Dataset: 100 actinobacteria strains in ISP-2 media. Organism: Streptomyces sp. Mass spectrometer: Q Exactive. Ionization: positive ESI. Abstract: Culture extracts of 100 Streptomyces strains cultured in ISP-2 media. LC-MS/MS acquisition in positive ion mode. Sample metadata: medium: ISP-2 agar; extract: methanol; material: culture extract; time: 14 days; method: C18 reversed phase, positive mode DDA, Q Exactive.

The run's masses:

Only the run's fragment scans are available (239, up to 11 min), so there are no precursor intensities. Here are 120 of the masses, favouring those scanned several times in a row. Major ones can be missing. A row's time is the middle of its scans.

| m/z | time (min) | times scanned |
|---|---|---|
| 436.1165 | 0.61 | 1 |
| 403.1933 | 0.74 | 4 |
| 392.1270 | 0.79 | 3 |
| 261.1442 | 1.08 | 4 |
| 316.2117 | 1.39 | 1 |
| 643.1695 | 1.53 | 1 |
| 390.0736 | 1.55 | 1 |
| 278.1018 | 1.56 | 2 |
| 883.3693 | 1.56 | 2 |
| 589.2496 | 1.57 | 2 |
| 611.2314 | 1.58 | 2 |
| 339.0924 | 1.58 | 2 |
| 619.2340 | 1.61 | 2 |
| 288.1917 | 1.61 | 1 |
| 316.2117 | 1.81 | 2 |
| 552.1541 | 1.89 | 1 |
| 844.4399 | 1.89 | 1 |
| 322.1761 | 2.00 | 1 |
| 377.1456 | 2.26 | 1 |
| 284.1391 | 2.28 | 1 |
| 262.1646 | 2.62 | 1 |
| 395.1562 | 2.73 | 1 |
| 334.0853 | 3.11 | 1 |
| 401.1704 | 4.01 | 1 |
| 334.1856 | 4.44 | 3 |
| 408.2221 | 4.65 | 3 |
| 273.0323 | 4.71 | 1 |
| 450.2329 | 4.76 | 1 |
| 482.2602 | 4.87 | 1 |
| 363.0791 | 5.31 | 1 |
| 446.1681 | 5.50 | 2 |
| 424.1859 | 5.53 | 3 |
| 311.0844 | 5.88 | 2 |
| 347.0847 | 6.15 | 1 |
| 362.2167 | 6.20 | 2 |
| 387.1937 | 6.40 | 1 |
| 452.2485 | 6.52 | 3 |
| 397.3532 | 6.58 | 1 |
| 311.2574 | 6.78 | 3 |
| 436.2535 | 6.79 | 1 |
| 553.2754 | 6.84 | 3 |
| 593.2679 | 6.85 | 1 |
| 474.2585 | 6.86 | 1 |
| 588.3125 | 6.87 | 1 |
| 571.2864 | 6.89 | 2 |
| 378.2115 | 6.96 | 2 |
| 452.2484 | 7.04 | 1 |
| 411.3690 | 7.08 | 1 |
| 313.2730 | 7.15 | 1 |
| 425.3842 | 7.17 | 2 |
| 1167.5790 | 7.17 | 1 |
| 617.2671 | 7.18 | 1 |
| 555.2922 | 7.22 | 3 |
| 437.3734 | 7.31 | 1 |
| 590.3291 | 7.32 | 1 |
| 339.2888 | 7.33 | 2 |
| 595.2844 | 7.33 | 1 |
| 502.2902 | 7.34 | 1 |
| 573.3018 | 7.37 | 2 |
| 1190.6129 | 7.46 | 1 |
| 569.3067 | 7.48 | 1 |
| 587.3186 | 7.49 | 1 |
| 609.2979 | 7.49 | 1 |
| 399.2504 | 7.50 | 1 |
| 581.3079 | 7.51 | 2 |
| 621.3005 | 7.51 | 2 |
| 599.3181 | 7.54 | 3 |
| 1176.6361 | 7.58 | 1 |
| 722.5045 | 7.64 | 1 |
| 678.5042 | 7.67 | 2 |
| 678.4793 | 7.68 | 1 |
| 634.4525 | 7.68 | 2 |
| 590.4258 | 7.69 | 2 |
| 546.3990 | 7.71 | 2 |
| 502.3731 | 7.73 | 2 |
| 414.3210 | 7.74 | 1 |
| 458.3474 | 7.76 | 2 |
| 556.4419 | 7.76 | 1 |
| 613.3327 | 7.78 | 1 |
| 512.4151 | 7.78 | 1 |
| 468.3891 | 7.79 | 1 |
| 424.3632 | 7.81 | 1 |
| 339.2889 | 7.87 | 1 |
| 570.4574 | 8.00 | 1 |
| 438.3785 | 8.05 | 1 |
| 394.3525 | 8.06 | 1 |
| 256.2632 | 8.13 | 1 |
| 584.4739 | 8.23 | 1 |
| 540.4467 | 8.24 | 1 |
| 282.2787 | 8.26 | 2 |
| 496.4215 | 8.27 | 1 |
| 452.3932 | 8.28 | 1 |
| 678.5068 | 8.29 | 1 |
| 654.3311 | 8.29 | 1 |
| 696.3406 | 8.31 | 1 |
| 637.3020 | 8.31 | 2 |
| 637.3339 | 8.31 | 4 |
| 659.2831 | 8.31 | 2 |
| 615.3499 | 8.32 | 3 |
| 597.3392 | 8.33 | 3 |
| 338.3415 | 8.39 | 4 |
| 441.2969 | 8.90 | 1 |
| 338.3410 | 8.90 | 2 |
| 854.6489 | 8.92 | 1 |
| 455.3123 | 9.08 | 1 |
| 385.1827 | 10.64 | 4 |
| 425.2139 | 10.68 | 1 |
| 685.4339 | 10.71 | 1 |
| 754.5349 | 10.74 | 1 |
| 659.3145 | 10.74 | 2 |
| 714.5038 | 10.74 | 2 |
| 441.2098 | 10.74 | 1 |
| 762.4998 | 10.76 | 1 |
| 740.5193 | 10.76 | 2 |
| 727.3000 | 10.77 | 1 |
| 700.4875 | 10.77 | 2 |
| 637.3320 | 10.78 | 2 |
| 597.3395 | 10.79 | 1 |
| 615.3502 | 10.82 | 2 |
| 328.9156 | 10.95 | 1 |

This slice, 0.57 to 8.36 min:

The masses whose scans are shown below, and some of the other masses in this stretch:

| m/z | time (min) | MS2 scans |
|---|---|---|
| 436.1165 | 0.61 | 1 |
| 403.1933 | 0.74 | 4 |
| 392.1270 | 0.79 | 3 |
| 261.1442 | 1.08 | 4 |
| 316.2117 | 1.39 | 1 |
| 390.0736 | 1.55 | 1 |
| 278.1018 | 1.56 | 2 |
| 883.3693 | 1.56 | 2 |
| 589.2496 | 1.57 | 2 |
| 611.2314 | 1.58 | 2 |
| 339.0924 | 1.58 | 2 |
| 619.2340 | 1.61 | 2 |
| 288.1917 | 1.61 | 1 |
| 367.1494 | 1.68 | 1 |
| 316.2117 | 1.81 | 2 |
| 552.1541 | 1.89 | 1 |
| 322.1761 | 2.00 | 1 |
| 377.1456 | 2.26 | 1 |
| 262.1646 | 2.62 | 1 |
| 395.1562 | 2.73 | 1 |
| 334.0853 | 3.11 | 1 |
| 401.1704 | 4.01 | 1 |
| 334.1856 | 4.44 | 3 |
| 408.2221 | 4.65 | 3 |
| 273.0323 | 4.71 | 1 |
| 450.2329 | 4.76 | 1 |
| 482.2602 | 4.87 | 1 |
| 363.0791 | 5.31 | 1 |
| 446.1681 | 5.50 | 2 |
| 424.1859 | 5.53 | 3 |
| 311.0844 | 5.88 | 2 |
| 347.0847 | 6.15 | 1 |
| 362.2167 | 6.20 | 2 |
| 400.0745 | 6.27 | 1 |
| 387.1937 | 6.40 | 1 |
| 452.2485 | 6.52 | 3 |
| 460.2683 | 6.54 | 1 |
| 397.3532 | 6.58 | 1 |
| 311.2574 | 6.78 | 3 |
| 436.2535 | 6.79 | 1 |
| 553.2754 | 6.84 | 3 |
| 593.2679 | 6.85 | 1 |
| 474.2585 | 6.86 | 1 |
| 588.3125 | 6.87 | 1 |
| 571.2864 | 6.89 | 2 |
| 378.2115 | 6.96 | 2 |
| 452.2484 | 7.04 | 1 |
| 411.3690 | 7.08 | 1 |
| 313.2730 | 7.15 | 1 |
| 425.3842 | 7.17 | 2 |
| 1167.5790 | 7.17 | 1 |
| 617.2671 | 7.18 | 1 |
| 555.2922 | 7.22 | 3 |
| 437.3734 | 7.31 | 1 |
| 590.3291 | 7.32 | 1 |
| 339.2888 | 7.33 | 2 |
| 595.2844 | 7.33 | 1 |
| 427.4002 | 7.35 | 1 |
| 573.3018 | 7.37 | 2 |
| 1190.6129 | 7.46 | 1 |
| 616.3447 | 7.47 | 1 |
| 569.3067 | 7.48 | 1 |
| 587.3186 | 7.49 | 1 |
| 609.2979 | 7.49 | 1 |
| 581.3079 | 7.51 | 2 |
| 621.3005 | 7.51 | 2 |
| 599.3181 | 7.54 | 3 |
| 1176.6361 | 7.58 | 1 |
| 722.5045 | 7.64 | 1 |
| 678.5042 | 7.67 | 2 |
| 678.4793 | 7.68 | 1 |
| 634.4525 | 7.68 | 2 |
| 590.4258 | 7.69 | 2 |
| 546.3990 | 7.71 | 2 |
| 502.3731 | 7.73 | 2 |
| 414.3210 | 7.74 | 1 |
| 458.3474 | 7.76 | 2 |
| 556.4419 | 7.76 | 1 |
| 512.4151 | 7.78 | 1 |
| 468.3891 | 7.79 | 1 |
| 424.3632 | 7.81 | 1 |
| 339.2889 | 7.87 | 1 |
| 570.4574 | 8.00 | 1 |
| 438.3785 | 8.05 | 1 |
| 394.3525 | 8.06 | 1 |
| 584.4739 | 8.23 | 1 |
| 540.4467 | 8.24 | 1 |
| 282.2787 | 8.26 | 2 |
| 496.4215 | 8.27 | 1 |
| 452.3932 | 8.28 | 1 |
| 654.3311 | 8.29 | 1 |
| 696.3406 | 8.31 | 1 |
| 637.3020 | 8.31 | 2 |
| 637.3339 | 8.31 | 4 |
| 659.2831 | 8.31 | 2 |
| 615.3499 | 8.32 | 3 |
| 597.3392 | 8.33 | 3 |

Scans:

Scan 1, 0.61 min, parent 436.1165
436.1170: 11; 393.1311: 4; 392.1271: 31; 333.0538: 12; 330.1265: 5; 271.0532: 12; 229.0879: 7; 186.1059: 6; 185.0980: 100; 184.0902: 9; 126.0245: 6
Losses from the precursor: CO2 to 392.1271. Formula candidates: C19H22N3O7S+, score 0.39. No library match.

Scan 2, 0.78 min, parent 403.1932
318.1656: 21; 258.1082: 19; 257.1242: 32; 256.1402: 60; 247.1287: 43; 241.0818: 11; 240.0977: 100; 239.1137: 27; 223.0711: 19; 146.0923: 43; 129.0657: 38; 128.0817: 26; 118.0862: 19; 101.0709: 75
[M+H]+ of C15H26N6O7; a weak lead is Gln-Gln-Gln, NC(=O)CCC(N)C(=O)NC(CCC(N)=O)C(=O)NC(CCC(N)=O)C(=O)O or something close to it.
Peak assignments:
  m/z 101.0709 C4H9N2O+
  m/z 118.0862 C5H12NO2+
  m/z 128.0817 C5H10N3O+
  m/z 129.0657 C5H9N2O2+
  m/z 146.0923 C5H12N3O2+
  m/z 223.0711 C10H11N2O4+
  m/z 240.0977 C10H14N3O4+
  m/z 241.0818 C10H13N2O5+
  m/z 247.1287 C10H19N2O5+
  m/z 257.1242 C10H17N4O4+
  m/z 258.1082 C10H16N3O5+
  m/z 318.1656 C13H24N3O6+ (C2H3N3O lost)

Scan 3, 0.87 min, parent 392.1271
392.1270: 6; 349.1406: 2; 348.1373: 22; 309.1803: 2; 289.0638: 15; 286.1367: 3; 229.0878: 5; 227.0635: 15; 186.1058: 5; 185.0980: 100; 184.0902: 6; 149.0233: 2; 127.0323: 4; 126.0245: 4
Losses from the precursor: CO2 to 348.1373. Formula candidates: C18H22N3O5S+, score 0.87. If right, neutral C18H21N3O5S, [M+H]+. Assuming C18H22N3O5S+: assigned ions: 348.1373 C17H22N3O3S+, 289.0638 C14H13N2O3S+, 227.0635 C13H11N2S+, 186.1058 C8H16N3S+, 184.0902 C8H14N3S+. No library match.

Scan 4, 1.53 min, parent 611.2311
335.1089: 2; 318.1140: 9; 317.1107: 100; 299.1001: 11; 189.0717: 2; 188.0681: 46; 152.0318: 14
The ion is C28H36N4NaO10+. Class: Carboxylic acids and derivatives.
Peak assignments:
  m/z 152.0318 C5H7NNaO3+
  m/z 188.0681 C9H11NNaO2+

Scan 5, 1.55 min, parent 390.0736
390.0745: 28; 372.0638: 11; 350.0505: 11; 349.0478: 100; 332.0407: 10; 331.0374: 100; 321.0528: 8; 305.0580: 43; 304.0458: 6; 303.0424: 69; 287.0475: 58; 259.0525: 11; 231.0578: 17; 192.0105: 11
Losses from the precursor: H2O to 372.0638. Formula candidates: C15H15F3N3O4S+, score 0.88. If right, neutral C15H14F3N3O4S, [M+H]+. Assuming C15H15F3N3O4S+: assigned product ions: 372.0638 C15H13F3N3O3S+, 349.0478 C13H12F3N2O4S+, 331.0374 C13H10F3N2O3S+, 321.0528 C12H12F3N2O3S+, 303.0424 C12H10F3N2O2S+. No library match.

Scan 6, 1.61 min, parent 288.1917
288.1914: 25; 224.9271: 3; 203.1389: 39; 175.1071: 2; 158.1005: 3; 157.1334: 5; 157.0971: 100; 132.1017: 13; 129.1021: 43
C13H26N3O4+; most likely C13H25N3O4 as [M+H]+. No structure assigned.
Peak assignments:
  m/z 129.1021 C6H13N2O+
  m/z 132.1017 C6H14NO2+
  m/z 157.0971 C7H13N2O2+
  m/z 157.1334 C8H17N2O+
  m/z 203.1389 C9H19N2O3+ (C4H7NO lost)
  m/z 288.1914 precursor

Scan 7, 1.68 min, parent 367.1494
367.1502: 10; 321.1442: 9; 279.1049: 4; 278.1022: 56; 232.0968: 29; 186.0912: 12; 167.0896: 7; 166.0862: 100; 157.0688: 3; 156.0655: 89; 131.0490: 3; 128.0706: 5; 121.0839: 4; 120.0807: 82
C17H23N2O7+; most likely C17H22N2O7 as [M+H]+. No structure assigned. Class: Carboxylic acids and derivatives.
Candidates for C17H22N2O7 [M+H]+, with the chance of each:
  CC(NC(CCC(=O)NC(Cc1ccccc1)C(=O)O)C(=O)O)C(=O)O (in silico) 0.17
  something else 0.83
Peak assignments:
  m/z 120.0807 C8H10N+
  m/z 128.0706 C6H10NO2+
  m/z 156.0655 C7H10NO3+
  m/z 166.0862 C9H12NO2+
  m/z 186.0912 C12H12NO+
  m/z 232.0968 C13H14NO3+
  m/z 278.1022 C14H16NO5+ (C3H7NO2 lost)
  m/z 321.1442 C16H21N2O5+ (CH2O2 lost)
  m/z 367.1502 precursor

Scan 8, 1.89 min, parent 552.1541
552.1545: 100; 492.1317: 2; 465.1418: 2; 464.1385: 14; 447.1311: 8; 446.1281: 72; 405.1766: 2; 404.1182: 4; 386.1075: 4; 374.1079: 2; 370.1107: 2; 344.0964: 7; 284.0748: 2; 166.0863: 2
Formula: undetermined. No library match.

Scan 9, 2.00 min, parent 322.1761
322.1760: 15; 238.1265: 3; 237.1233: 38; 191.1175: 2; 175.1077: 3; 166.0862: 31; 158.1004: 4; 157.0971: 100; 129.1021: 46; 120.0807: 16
C16H24N3O4+; most likely C16H23N3O4 as [M+H]+. No structure assigned.
Peak assignments:
  m/z 120.0807 C8H10N+
  m/z 129.1021 C6H13N2O+
  m/z 157.0971 C7H13N2O2+
  m/z 166.0862 C9H12NO2+
  m/z 237.1233 C12H17N2O3+ (C4H7NO lost)
  m/z 322.1760 precursor

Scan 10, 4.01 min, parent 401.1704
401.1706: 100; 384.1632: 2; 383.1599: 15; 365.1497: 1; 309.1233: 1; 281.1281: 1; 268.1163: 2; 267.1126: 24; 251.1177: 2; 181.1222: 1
Tentative composition C21H25N2O6+.
Peak assignments:
  m/z 251.1177 C16H15N2O+
  m/z 267.1126 C16H15N2O2+
  m/z 281.1281 C17H17N2O2+
  m/z 365.1497 C21H21N2O4+ (2 H2O lost)
  m/z 383.1599 C21H23N2O5+ (H2O lost)
  m/z 401.1706 precursor

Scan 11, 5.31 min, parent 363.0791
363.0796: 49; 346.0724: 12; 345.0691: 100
Tentative composition C20H15N2O3S+. Another ion of the same compound would help confirm this.
Peak assignments:
  m/z 345.0691 C20H13N2O2S+ (H2O lost)
  m/z 363.0796 precursor

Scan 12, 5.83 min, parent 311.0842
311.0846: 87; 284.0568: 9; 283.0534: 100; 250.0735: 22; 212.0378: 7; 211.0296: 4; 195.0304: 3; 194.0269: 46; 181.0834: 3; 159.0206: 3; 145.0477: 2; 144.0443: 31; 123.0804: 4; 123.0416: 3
Tentative composition C17H15N2O2S+.
Peak assignments:
  m/z 144.0443 C9H6NO+
  m/z 194.0269 C9H8NO2S+
  m/z 250.0735 C15H10N2O2+•
  m/z 283.0534 C15H11N2O2S+ (C2H4 lost)
  m/z 311.0846 precursor

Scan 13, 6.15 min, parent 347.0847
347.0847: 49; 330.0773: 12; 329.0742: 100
Losses from the precursor: H2O to 329.0742. Formula candidates: C14H16N2NaO7+, score 0.18; C15H24BrO4+, score 0.14; C11H20KN2O8+, score 0.10. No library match.

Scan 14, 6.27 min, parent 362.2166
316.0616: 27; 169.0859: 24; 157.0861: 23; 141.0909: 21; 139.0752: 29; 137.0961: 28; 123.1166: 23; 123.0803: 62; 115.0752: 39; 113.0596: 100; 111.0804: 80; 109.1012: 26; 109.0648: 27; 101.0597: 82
C17H32NO7+; most likely C17H28O7 as [M+NH4]+. No structure assigned.
Peak assignments:
  m/z 101.0597 C5H9O2+
  m/z 109.0648 C7H9O+
  m/z 109.1012 C8H13+
  m/z 111.0804 C7H11O+
  m/z 113.0596 C6H9O2+
  m/z 115.0752 C6H11O2+
  m/z 123.0803 C8H11O+
  m/z 123.1166 C9H15+
  m/z 137.0961 C9H13O+
  m/z 139.0752 C8H11O2+
  m/z 141.0909 C8H13O2+
  m/z 157.0861 C8H13O3+
  m/z 169.0859 C9H13O3+

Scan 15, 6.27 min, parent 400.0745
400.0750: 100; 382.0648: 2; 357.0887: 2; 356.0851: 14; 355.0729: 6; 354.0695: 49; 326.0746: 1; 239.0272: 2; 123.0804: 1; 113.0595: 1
Tentative composition C21H16ClFNO4+.
Candidates for C21H15ClFNO4 [M+H]+, with the chance of each:
  O=C(Cc1ccc(Oc2ccnc(C(=O)O)c2)cc1)Cc1ccc(Cl)c(F)c1 0.31
  something else 0.69
Peak assignments:
  m/z 354.0695 C20H14ClFNO2+ (CH2O2 lost)
  m/z 356.0851 C20H16ClFNO2+ (CO2 lost)
  m/z 382.0648 C21H14ClFNO3+ (H2O lost)
  m/z 400.0750 precursor

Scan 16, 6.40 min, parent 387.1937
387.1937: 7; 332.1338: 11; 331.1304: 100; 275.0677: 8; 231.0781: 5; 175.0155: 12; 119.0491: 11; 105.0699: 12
Losses from the precursor: C4H8 to 331.1304. Fragments with one fitting formula: 105.0699 C8H9+. Formula candidates: C19H32O6P+, score 0.24. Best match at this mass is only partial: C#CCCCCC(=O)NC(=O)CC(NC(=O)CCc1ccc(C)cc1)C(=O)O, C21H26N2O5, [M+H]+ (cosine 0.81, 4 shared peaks).

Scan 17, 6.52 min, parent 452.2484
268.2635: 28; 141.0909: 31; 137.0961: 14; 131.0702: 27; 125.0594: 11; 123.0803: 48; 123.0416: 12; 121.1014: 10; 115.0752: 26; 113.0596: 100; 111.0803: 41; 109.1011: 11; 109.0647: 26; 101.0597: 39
Tentative composition C20H38NO10+.
Peak assignments:
  m/z 101.0597 C5H9O2+
  m/z 109.0647 C7H9O+
  m/z 109.1011 C8H13+
  m/z 111.0803 C7H11O+
  m/z 113.0596 C6H9O2+
  m/z 115.0752 C6H11O2+
  m/z 121.1014 C9H13+
  m/z 123.0803 C8H11O+
  m/z 125.0594 C7H9O2+
  m/z 131.0702 C6H11O3+
  m/z 137.0961 C9H13O+
  m/z 141.0909 C8H13O2+
  m/z 268.2635 C17H34NO+

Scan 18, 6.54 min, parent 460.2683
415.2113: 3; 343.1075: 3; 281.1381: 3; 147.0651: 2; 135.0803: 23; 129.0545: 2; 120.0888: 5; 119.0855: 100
Formula candidates: C26H38NO6+, score 0.66. Assuming C26H38NO6+: peaks explained: 135.0803 C9H11O+, 119.0855 C9H11+. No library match.

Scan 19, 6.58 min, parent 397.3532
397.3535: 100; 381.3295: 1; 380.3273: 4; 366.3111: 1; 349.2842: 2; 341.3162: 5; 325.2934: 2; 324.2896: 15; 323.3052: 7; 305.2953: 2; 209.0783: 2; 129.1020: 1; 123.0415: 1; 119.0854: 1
Tentative composition C22H45N4O2+.
Peak assignments:
  m/z 119.0854 C9H11+
  m/z 129.1020 C6H13N2O+
  m/z 305.2953 C20H37N2+ (C2H8N2O2 lost)
  m/z 323.3052 C20H39N2O+ (C2H6N2O lost)
  m/z 324.2896 C20H38NO2+ (C2H7N3 lost)
  m/z 341.3162 C20H41N2O2+ (C2H4N2 lost)
  m/z 366.3111 C21H40N3O2+ (CH5N lost)
  m/z 380.3273 C22H42N3O2+ (NH3 lost)
  m/z 397.3535 precursor

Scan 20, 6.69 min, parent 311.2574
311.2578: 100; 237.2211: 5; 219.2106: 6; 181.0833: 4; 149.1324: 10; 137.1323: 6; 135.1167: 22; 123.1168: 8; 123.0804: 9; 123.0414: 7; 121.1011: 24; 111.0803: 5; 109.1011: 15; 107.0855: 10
The ion is C19H35O3+.
Peak assignments:
  m/z 107.0855 C8H11+
  m/z 109.1011 C8H13+
  m/z 111.0803 C7H11O+
  m/z 121.1011 C9H13+
  m/z 123.0804 C8H11O+
  m/z 123.1168 C9H15+
  m/z 135.1167 C10H15+
  m/z 137.1323 C10H17+
  m/z 149.1324 C11H17+
  m/z 219.2106 C16H27+ (C3H8O3 lost)
  m/z 237.2211 C16H29O+ (C3H6O2 lost)
  m/z 311.2578 precursor

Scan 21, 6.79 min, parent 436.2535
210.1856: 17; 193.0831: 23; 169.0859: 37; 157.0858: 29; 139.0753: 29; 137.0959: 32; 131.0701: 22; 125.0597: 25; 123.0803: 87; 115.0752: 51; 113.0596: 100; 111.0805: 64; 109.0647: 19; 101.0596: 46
C20H38NO9+; most likely C20H34O9 as [M+NH4]+. No structure assigned.
Peak assignments:
  m/z 101.0596 C5H9O2+
  m/z 109.0647 C7H9O+
  m/z 111.0805 C7H11O+
  m/z 113.0596 C6H9O2+
  m/z 115.0752 C6H11O2+
  m/z 123.0803 C8H11O+
  m/z 125.0597 C7H9O2+
  m/z 131.0701 C6H11O3+
  m/z 137.0959 C9H13O+
  m/z 139.0753 C8H11O2+
  m/z 157.0858 C8H13O3+
  m/z 169.0859 C9H13O3+
  m/z 210.1856 C13H24NO+

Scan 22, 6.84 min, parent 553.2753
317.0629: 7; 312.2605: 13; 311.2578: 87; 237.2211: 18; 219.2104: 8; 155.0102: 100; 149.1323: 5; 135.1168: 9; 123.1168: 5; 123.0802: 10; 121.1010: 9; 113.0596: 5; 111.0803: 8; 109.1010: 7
Probably LPI 16:1, C25H47O12P, as [M+H-H2O]+.
Peak assignments:
  m/z 109.1010 C8H13+
  m/z 111.0803 C7H11O+
  m/z 113.0596 C6H9O2+
  m/z 121.1010 C9H13+
  m/z 123.0802 C8H11O+
  m/z 123.1168 C9H15+
  m/z 135.1168 C10H15+
  m/z 149.1323 C11H17+
  m/z 155.0102 C3H8O5P+
  m/z 219.2104 C16H27+
  m/z 237.2211 C16H29O+
  m/z 311.2578 C19H35O3+
  m/z 317.0629 C9H18O10P+

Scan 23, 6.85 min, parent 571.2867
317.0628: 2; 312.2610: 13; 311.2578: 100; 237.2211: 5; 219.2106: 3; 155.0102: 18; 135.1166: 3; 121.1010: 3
Elutes with scan 22, and the two masses fit one molecule, C25H47O12P, as [M+H-H2O]+ there and [M+H]+ here. A weak lead: LPI 16:1, C25H47O12P, [M+H]+.
Peak assignments:
  m/z 155.0102 C3H8O5P+
  m/z 237.2211 C16H29O+
  m/z 311.2578 C19H35O3+

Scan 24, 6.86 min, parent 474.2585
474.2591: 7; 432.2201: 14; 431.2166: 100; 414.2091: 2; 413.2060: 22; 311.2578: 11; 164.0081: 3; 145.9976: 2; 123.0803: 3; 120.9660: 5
A weak lead: LPE 16:1, C21H42NO7P, [M+Na]+.
Peak assignments:
  m/z 311.2578 C19H35O3+
  m/z 413.2060 C19H35NaO6P+ (C2H7NO lost)
  m/z 431.2166 C19H37NaO7P+ (C2H5N lost)
  m/z 474.2591 precursor

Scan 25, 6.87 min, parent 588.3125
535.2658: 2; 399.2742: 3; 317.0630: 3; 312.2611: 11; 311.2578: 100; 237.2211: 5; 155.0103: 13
Comes out with scan 22, and the two masses fit one molecule, C25H47O12P, as [M+H-H2O]+ there and [M+NH4]+ here. The ion is then C25H51NO12P+.
Peak assignments:
  m/z 155.0103 C3H8O5P+
  m/z 237.2211 C16H29O+
  m/z 311.2578 C19H35O3+

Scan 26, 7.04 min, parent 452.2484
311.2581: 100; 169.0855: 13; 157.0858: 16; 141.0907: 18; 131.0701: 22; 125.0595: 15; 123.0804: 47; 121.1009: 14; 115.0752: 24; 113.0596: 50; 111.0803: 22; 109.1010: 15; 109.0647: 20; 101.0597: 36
Formula candidates: C20H38NO10+, score 0.76. If right, neutral C20H34O10, [M+NH4]+. Assuming C20H38NO10+: assigned ions: 311.2581 C19H35O3+, 169.0855 C9H13O3+, 157.0858 C8H13O3+, 141.0907 C8H13O2+, 131.0701 C6H11O3+, 125.0595 C7H9O2+, 123.0804 C8H11O+, 121.1009 C9H13+, 115.0752 C6H11O2+, 113.0596 C6H9O2+, 111.0803 C7H11O+, 109.1010 C8H13+, 109.0647 C7H9O+, 101.0597 C5H9O2+. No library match.

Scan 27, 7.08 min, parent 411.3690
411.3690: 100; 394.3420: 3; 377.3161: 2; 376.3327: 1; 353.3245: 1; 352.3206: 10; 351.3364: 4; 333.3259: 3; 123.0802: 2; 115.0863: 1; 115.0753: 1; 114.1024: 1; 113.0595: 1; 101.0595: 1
C23H47N4O2+; most likely C23H46N4O2 as [M+H]+. No structure assigned. Class: Fatty Acyls.
Candidates for C23H46N4O2 [M+H]+, with the chance of each:
  CCCCCCCCCC(=O)CCCCCCCC(=O)NCCCCNC(=N)N (in silico) 0.08
  CCCCCCCCC(=O)CCCCCCCCC(=O)NCCCCNC(=N)N (in silico) 0.06
  CCCCCCCC(=O)CCCCCCCCCC(=O)NCCCCNC(=N)N (in silico) 0.03
  CCCCCCCCCCC(=O)CCCCCCC(=O)NCCCCNC(=N)N (in silico) 0.03
  something else 0.80
Peak assignments:
  m/z 101.0595 C5H9O2+
  m/z 113.0595 C6H9O2+
  m/z 114.1024 C5H12N3+
  m/z 115.0753 C6H11O2+
  m/z 115.0863 C5H11N2O+
  m/z 123.0802 C8H11O+
  m/z 333.3259 C22H41N2+ (CH6N2O2 lost)
  m/z 351.3364 C22H43N2O+ (CH4N2O lost)
  m/z 352.3206 C22H42NO2+ (CH5N3 lost)
  m/z 376.3327 C23H42N3O+ (H2O + NH3 lost)
  m/z 394.3420 C23H44N3O2+ (NH3 lost)
  m/z 411.3690 precursor

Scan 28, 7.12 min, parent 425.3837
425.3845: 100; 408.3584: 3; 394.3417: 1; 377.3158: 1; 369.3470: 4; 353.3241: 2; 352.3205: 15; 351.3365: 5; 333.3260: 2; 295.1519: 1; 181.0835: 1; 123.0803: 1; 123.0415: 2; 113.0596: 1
C24H49N4O2+; most likely C24H48N4O2 as [M+H]+. No structure assigned.
Peak assignments:
  m/z 113.0596 C6H9O2+
  m/z 123.0803 C8H11O+
  m/z 333.3260 C22H41N2+ (C2H8N2O2 lost)
  m/z 351.3365 C22H43N2O+ (C2H6N2O lost)
  m/z 352.3205 C22H42NO2+ (C2H7N3 lost)
  m/z 369.3470 C22H45N2O2+ (C2H4N2 lost)
  m/z 394.3417 C23H44N3O2+ (CH5N lost)
  m/z 408.3584 C24H46N3O2+ (NH3 lost)
  m/z 425.3845 precursor

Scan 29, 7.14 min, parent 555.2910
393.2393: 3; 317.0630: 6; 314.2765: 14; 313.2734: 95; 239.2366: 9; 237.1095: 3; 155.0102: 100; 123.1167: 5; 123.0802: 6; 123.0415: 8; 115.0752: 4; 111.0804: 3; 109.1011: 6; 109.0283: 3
A weak lead: LPI 16:0, C25H49O12P, [M+H-H2O]+. This scan alone may not settle the call.
Peak assignments:
  m/z 109.1011 C8H13+
  m/z 115.0752 C6H11O2+
  m/z 123.0802 C8H11O+
  m/z 123.1167 C9H15+
  m/z 155.0102 C3H8O5P+
  m/z 239.2366 C16H31O+
  m/z 313.2734 C19H37O3+
  m/z 317.0630 C9H18O10P+

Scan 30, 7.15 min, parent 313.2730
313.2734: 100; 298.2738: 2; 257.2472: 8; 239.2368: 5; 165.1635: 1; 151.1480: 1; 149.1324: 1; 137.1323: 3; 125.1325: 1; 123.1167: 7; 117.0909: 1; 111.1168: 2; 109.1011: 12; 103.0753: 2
A weak lead: MG 16:0, C19H38O4, [M+H-H2O]+.
Peak assignments:
  m/z 103.0753 C5H11O2+
  m/z 109.1011 C8H13+
  m/z 111.1168 C8H15+
  m/z 117.0909 C6H13O2+
  m/z 123.1167 C9H15+
  m/z 125.1325 C9H17+
  m/z 137.1323 C10H17+
  m/z 149.1324 C11H17+
  m/z 151.1480 C11H19+
  m/z 165.1635 C12H21+
  m/z 239.2368 C16H31O+ (C3H6O2 lost)
  m/z 257.2472 C16H33O2+ (C3H4O lost)
  m/z 313.2734 precursor

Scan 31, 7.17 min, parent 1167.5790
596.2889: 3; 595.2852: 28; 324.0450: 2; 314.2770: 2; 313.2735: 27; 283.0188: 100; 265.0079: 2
Comes out with scan 29, and the two masses fit one molecule, C25H49O12P, as [M+H-H2O]+ there and [2M+Na]+ here. A weak lead: LPI 16:0, C25H49O12P, [2M+Na]+. Another ion of the same compound would help confirm this.
Peak assignments:
  m/z 283.0188 C6H13NaO9P+
  m/z 313.2735 C19H37O3+

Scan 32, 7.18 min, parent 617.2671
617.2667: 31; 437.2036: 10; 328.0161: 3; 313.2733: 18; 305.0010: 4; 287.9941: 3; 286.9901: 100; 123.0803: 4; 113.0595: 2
Losses from the precursor: C6H12O6 to 437.2036. Formula candidates: C26H41N4O13+, score 0.23. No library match.

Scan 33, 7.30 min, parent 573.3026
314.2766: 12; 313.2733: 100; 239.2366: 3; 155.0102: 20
Probably LPI 16:0, C25H49O12P, as [M+H]+.
Peak assignments:
  m/z 155.0102 C3H8O5P+
  m/z 313.2733 C19H37O3+

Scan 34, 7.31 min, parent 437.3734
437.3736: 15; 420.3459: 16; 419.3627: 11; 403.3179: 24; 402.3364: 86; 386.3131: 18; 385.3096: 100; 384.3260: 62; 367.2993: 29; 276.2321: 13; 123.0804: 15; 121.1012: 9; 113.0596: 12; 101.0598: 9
Losses from the precursor: NH3 to 420.3459, H2O to 419.3627, H2O + NH3 to 402.3364. Formula candidates: C26H49N2O3+, score 0.90. If right, neutral C26H48N2O3, [M+H]+. Assuming C26H49N2O3+: assigned ions: 420.3459 C26H46NO3+, 419.3627 C26H47N2O2+, 402.3364 C26H44NO2+, 384.3260 C26H42NO+, 276.2321 C18H30NO+, 123.0804 C8H11O+, 121.1012 C9H13+, 113.0596 C6H9O2+, 101.0598 C5H9O2+. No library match.

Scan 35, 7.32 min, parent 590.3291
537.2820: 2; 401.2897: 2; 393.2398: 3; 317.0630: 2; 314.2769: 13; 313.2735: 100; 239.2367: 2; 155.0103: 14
Elutes with scan 33, and the two masses fit one molecule, C25H49O12P, as [M+H]+ there and [M+NH4]+ here. Probably LPI 16:0, C25H49O12P, as [M+NH4]+.
Peak assignments:
  m/z 155.0103 C3H8O5P+
  m/z 313.2735 C19H37O3+

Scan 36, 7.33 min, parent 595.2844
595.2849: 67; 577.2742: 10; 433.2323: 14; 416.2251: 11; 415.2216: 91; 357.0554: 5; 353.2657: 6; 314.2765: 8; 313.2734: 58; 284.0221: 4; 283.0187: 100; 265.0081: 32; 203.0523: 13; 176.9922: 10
Appears at about the same time as scan 33, and together they fit one molecule, C25H49O12P, as [M+H]+ there and [M+Na]+ here. Probably LPI 16:0, C25H49O12P, as [M+Na]+.
Peak assignments:
  m/z 176.9922 C3H7NaO5P+
  m/z 203.0523 C6H12NaO6+
  m/z 265.0081 C6H11NaO8P+
  m/z 283.0187 C6H13NaO9P+
  m/z 313.2734 C19H37O3+
  m/z 353.2657 C19H38NaO4+
  m/z 357.0554 C9H19NaO11P+
  m/z 415.2216 C19H37NaO6P+
  m/z 433.2323 C19H39NaO7P+
  m/z 577.2742 C25H47NaO11P+ (H2O lost)
  m/z 595.2849 precursor

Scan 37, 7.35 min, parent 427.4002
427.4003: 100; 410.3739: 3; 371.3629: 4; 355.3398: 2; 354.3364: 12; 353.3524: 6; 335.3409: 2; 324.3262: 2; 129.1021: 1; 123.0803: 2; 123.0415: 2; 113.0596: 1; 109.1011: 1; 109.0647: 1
Tentative composition C24H51N4O2+.
Peak assignments:
  m/z 109.0647 C7H9O+
  m/z 109.1011 C8H13+
  m/z 113.0596 C6H9O2+
  m/z 123.0803 C8H11O+
  m/z 129.1021 C6H13N2O+
  m/z 324.3262 C21H42NO+
  m/z 335.3409 C22H43N2+ (C2H8N2O2 lost)
  m/z 353.3524 C22H45N2O+ (C2H6N2O lost)
  m/z 354.3364 C22H44NO2+ (C2H7N3 lost)
  m/z 371.3629 C22H47N2O2+ (C2H4N2 lost)
  m/z 410.3739 C24H48N3O2+ (NH3 lost)
  m/z 427.4003 precursor

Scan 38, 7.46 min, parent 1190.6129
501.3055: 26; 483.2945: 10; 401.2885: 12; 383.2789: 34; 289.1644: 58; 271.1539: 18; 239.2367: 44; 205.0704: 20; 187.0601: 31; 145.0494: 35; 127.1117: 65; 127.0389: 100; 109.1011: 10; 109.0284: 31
Fragments with one fitting formula: 109.1011 C8H13+, 109.0284 C6H5O2+. Formula: undetermined. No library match.

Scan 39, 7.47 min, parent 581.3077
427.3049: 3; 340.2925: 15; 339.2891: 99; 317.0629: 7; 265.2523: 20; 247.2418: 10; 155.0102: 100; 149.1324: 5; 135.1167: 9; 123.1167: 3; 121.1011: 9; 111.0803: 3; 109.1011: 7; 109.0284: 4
C29H45N2O10+; most likely C29H44N2O10 as [M+H]+. No structure assigned. Class: Carboxylic acids and derivatives. This scan alone may not settle the call.
Peak assignments:
  m/z 109.1011 C8H13+
  m/z 121.1011 C9H13+
  m/z 135.1167 C10H15+
  m/z 149.1324 C11H17+
  m/z 247.2418 C18H31+
  m/z 265.2523 C18H33O+
  m/z 317.0629 C11H13N2O9+
  m/z 339.2891 C21H39O3+

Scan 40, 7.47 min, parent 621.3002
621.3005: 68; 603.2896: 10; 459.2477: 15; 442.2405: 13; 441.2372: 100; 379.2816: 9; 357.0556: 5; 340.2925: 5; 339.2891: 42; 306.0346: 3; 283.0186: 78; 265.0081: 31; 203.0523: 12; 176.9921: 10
C27H51NaO12P+; most likely C27H51O12P as [M+Na]+. No structure assigned. Class: Glycerophospholipids.
Peak assignments:
  m/z 176.9921 C3H7NaO5P+
  m/z 203.0523 C6H12NaO6+
  m/z 265.0081 C6H11NaO8P+
  m/z 283.0186 C6H13NaO9P+
  m/z 339.2891 C21H39O3+
  m/z 357.0556 C9H19NaO11P+
  m/z 379.2816 C21H40NaO4+
  m/z 441.2372 C21H39NaO6P+
  m/z 459.2477 C21H41NaO7P+
  m/z 603.2896 C27H49NaO11P+ (H2O lost)
  m/z 621.3005 precursor

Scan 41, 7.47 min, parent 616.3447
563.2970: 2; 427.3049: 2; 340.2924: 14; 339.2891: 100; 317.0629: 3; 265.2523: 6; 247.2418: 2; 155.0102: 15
Appears at about the same time as scan 40, and together they fit one molecule, C27H51O12P, as [M+Na]+ there and [M+NH4]+ here. Probably LPI 18:1, C27H51O12P, as [M+NH4]+. Another ion of the same compound would help confirm this.
Peak assignments:
  m/z 155.0102 C3H8O5P+
  m/z 265.2523 C18H33O+
  m/z 339.2891 C21H39O3+

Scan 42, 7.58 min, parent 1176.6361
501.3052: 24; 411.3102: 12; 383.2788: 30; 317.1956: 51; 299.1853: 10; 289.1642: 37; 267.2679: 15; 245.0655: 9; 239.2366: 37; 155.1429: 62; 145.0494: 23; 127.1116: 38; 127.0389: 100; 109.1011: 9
Fragments with one fitting formula: 109.1011 C8H13+. Formula: undetermined. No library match.

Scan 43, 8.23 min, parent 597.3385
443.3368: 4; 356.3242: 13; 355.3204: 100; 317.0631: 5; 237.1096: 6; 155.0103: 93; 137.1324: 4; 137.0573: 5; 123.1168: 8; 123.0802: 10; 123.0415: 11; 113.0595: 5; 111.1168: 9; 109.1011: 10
The ion is C28H54O11P+. Another ion of the same compound would help confirm this.
Peak assignments:
  m/z 109.1011 C8H13+
  m/z 111.1168 C8H15+
  m/z 113.0595 C6H9O2+
  m/z 123.0802 C8H11O+
  m/z 123.1168 C9H15+
  m/z 137.1324 C10H17+
  m/z 155.0103 C3H8O5P+
  m/z 317.0631 C9H18O10P+
  m/z 355.3204 C22H43O3+

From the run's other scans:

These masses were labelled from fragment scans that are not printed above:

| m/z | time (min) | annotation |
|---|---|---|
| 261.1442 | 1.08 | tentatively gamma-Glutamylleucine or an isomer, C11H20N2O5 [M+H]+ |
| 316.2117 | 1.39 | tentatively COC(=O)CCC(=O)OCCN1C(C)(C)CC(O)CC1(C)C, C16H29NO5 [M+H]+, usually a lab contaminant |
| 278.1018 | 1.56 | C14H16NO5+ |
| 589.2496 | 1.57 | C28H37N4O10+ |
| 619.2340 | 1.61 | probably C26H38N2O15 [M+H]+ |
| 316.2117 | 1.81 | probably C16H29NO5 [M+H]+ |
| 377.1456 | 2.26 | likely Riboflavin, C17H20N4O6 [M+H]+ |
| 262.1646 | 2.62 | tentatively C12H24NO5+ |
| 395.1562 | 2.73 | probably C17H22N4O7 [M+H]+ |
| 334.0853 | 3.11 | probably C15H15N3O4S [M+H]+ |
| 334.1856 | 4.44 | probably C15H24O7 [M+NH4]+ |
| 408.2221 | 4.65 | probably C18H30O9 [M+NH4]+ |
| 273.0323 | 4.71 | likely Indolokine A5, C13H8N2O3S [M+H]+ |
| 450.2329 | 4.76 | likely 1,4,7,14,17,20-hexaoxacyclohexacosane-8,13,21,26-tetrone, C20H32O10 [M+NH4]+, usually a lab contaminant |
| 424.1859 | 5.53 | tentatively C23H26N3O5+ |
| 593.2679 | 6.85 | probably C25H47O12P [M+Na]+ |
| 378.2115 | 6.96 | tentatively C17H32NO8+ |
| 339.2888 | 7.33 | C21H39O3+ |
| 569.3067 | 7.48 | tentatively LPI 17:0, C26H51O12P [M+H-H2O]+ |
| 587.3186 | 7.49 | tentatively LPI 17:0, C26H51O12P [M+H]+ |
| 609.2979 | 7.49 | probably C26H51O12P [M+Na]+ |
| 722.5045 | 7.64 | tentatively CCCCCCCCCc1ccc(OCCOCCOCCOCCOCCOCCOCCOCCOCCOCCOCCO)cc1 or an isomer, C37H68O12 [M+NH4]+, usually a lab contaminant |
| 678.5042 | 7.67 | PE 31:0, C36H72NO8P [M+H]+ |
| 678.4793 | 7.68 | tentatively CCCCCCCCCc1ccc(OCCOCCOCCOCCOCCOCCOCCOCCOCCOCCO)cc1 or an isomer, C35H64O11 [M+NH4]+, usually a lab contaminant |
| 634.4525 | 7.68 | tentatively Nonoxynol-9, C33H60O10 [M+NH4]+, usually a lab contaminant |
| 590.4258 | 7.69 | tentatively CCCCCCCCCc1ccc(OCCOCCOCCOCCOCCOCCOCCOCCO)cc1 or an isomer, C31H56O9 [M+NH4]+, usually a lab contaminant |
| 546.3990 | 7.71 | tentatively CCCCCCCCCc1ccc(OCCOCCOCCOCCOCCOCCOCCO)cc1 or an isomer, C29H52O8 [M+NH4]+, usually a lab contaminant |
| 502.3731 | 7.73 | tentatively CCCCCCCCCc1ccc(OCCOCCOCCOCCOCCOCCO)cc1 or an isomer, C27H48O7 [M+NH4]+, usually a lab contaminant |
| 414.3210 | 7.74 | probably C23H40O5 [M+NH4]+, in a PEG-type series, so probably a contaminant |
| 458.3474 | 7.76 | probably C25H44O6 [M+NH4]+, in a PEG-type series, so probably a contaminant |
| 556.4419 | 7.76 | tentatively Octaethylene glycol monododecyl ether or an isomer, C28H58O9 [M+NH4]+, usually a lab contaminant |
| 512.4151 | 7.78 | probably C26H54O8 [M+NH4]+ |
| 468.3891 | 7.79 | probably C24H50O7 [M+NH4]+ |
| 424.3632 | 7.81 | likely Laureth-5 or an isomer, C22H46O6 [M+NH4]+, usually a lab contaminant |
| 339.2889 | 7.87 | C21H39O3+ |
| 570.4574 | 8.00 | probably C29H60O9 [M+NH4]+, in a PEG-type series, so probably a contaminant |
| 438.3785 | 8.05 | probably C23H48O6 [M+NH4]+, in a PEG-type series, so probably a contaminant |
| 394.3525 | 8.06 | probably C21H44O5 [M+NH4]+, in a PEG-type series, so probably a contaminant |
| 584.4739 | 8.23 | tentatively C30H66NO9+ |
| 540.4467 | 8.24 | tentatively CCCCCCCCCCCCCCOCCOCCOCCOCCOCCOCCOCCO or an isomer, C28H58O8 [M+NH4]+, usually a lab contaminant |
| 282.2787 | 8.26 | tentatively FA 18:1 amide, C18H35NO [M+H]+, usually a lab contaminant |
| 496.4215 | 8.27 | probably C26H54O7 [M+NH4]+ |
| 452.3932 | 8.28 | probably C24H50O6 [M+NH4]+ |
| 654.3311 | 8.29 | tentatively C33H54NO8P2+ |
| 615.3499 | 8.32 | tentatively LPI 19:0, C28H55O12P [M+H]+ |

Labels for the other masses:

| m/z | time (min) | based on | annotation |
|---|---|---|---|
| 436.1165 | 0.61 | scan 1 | unassigned |
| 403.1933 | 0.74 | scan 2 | tentatively Gln-Gln-Gln or an isomer, C15H26N6O7 [M+H]+ |
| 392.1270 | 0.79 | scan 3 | unassigned |
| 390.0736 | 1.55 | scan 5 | unassigned |
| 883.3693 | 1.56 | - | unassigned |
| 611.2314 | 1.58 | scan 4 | C28H36N4NaO10+ |
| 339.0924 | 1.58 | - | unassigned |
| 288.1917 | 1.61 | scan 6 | probably C13H25N3O4 [M+H]+ |
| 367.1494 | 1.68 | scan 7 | probably C17H22N2O7 [M+H]+ |
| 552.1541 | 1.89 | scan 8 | unassigned |
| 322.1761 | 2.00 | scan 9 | probably C16H23N3O4 [M+H]+ |
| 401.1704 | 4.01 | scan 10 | tentatively C21H25N2O6+ |
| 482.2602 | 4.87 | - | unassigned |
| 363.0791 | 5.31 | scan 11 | tentatively C20H15N2O3S+ |
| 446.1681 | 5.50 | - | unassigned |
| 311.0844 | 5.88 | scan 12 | tentatively C17H15N2O2S+ |
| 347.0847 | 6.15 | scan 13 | unassigned |
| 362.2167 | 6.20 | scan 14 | probably C17H28O7 [M+NH4]+ |
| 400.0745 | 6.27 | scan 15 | tentatively C21H16ClFNO4+ |
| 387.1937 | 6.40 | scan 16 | unassigned |
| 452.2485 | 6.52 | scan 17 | tentatively C20H38NO10+ |
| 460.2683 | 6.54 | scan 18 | unassigned |
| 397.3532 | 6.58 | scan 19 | tentatively C22H45N4O2+ |
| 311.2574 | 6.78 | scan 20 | C19H35O3+ |
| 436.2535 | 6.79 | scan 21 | probably C20H34O9 [M+NH4]+ |
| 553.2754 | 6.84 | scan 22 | likely LPI 16:1, C25H47O12P [M+H-H2O]+ |
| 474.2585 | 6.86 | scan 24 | tentatively LPE 16:1, C21H42NO7P [M+Na]+ |
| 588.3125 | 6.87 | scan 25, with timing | probably [M+NH4]+ of the molecule that gives 553.2754 (likely LPI 16:1) |
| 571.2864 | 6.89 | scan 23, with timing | probably [M+H]+ of the molecule that gives 553.2754 (likely LPI 16:1) |
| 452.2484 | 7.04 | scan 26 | unassigned |
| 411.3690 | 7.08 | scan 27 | probably C23H46N4O2 [M+H]+ |
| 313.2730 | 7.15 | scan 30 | tentatively MG 16:0, C19H38O4 [M+H-H2O]+ |
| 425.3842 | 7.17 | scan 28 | probably C24H48N4O2 [M+H]+ |
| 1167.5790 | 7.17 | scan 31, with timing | probably [2M+Na]+ of the molecule that gives 555.2922 (tentatively LPI 16:0) |
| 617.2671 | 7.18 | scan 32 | unassigned |
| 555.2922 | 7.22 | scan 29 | tentatively LPI 16:0, C25H49O12P [M+H-H2O]+ |
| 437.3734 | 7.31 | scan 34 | unassigned |
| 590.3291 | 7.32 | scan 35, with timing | probably [M+NH4]+ of the molecule that gives 573.3018 (likely LPI 16:0) |
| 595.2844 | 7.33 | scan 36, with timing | probably [M+Na]+ of the molecule that gives 573.3018 (likely LPI 16:0) |
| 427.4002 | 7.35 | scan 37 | tentatively C24H51N4O2+ |
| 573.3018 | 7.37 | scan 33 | likely LPI 16:0, C25H49O12P [M+H]+ |
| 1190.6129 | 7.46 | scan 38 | unassigned |
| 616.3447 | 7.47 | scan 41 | likely LPI 18:1, C27H51O12P [M+NH4]+ |
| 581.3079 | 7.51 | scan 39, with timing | probably C29H44N2O10 [M+H]+, though it may just be [M+H-H2O]+ of the molecule that gives 616.3447 (likely LPI 18:1) |
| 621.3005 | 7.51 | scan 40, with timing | probably [M+Na]+ of the molecule that gives 616.3447 (likely LPI 18:1) |
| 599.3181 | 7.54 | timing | probably [M+H]+ of the molecule that gives 616.3447 (likely LPI 18:1) |
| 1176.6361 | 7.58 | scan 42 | unassigned |
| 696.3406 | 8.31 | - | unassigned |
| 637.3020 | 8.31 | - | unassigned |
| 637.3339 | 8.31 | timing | probably [M+Na]+ of the molecule that gives 615.3499 (tentatively LPI 19:0) |
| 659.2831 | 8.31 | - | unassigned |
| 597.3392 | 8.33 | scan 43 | probably C28H54O11P+ |

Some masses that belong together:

- At 6.84 min, 3 masses probably come from one molecule, likely LPI 16:1 (C25H47O12P): 553.2754 [M+H-H2O]+, 571.2864 [M+H]+ and 588.3125 [M+NH4]+.
- At 7.22 min, 2 masses probably come from one molecule, tentatively LPI 16:0 (C25H49O12P): 555.2922 [M+H-H2O]+ and 1167.5790 [2M+Na]+.
- At 7.37 min, 3 masses probably come from one molecule, likely LPI 16:0 (C25H49O12P): 573.3018 [M+H]+, 595.2844 [M+Na]+ and 590.3291 [M+NH4]+.
- At 7.47 min, 3 masses probably come from one molecule, likely LPI 18:1 (C27H51O12P): 616.3447 [M+NH4]+, 599.3181 [M+H]+ and 621.3005 [M+Na]+.
- At 8.32 min, 2 masses probably come from one molecule, tentatively LPI 19:0 (C28H55O12P): 615.3499 [M+H]+ and 637.3339 [M+Na]+.